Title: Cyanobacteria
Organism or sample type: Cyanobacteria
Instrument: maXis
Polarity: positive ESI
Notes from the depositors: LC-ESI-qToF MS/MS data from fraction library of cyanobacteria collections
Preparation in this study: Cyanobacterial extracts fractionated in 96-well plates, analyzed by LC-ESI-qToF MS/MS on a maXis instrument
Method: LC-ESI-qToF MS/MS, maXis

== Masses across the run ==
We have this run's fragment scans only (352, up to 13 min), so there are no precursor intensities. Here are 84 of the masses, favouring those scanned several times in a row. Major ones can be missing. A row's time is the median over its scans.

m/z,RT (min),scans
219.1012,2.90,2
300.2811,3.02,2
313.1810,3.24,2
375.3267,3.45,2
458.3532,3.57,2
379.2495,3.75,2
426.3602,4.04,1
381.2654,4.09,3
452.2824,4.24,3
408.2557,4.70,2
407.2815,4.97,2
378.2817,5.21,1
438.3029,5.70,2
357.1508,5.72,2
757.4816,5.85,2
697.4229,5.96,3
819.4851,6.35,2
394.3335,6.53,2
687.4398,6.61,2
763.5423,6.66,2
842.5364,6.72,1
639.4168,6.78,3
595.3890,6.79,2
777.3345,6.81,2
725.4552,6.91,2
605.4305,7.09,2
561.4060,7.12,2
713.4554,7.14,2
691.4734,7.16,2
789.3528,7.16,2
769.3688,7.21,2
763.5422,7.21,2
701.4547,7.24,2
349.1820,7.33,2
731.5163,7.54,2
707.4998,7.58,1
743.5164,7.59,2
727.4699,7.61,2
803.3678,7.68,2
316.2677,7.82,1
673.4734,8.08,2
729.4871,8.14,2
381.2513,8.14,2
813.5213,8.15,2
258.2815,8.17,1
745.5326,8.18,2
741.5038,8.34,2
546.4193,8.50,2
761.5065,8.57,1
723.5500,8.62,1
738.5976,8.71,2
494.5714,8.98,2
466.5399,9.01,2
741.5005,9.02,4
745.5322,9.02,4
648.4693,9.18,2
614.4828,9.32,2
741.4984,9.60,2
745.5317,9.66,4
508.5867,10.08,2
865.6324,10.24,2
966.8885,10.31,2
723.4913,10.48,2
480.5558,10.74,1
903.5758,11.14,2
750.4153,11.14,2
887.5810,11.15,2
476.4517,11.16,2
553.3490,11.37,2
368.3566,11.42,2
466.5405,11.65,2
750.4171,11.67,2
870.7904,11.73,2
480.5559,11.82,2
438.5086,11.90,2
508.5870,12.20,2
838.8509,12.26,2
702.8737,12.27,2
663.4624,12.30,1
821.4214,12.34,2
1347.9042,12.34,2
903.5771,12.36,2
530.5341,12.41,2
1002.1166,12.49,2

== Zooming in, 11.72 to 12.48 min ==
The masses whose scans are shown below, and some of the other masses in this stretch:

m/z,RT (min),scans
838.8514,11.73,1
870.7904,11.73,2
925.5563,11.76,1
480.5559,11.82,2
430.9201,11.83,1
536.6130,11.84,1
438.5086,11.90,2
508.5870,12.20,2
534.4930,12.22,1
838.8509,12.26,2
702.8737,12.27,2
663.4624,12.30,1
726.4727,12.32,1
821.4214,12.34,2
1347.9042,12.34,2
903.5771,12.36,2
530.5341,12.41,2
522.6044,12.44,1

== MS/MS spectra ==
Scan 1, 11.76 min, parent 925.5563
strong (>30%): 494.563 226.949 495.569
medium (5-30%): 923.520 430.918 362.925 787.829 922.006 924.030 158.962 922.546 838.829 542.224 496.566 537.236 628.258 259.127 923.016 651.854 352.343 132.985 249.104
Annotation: Tentative composition C55H74N4NaO7+. This ion alone may not settle the call.

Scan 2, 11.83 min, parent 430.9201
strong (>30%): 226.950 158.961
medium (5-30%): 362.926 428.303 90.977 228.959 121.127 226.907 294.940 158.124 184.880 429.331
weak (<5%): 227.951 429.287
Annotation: Reads as inorganic or metal-containing ion. Confidence 0.80.

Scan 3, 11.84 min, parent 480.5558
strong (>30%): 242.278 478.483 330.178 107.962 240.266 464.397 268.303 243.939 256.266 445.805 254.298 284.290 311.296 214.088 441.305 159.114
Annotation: Tentative composition C33H70N+. This scan alone may not settle the call.

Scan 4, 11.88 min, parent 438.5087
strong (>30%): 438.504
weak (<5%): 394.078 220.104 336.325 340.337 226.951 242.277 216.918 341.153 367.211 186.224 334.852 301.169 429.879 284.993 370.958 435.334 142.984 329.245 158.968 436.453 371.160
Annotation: Tentative composition C30H64N+. This scan alone may not settle the call.

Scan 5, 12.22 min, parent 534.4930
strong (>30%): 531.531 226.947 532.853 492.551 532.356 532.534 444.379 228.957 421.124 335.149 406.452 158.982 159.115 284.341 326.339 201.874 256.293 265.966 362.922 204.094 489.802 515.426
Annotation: Tentative composition C34H64NO3+. This scan alone may not settle the call. Much of the strong signal is not assigned to this ion.

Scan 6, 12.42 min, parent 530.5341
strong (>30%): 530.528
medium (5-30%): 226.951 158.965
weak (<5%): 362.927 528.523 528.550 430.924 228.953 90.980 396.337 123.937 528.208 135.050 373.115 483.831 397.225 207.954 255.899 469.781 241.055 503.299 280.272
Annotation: Reads as inorganic or metal-containing ion. This scan alone may not settle the call. Confidence 0.69.

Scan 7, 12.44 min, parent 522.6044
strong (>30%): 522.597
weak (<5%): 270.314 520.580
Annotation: Reads as inorganic or metal-containing ion. This scan alone may not settle the call. Confidence 0.74.

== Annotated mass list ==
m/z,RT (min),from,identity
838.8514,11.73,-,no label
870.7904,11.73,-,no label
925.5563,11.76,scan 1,tentatively C55H74N4NaO7+
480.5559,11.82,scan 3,tentatively C33H70N+
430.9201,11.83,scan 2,probably an inorganic or metal-containing ion
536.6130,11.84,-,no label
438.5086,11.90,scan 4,tentatively C30H64N+
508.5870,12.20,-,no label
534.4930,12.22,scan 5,tentatively C34H64NO3+ (the spectrum may be mixed)
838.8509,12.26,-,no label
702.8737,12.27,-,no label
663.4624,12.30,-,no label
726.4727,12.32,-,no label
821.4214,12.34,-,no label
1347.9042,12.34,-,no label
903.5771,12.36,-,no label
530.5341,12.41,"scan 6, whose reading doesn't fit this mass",no label
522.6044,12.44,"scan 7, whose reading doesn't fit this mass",no label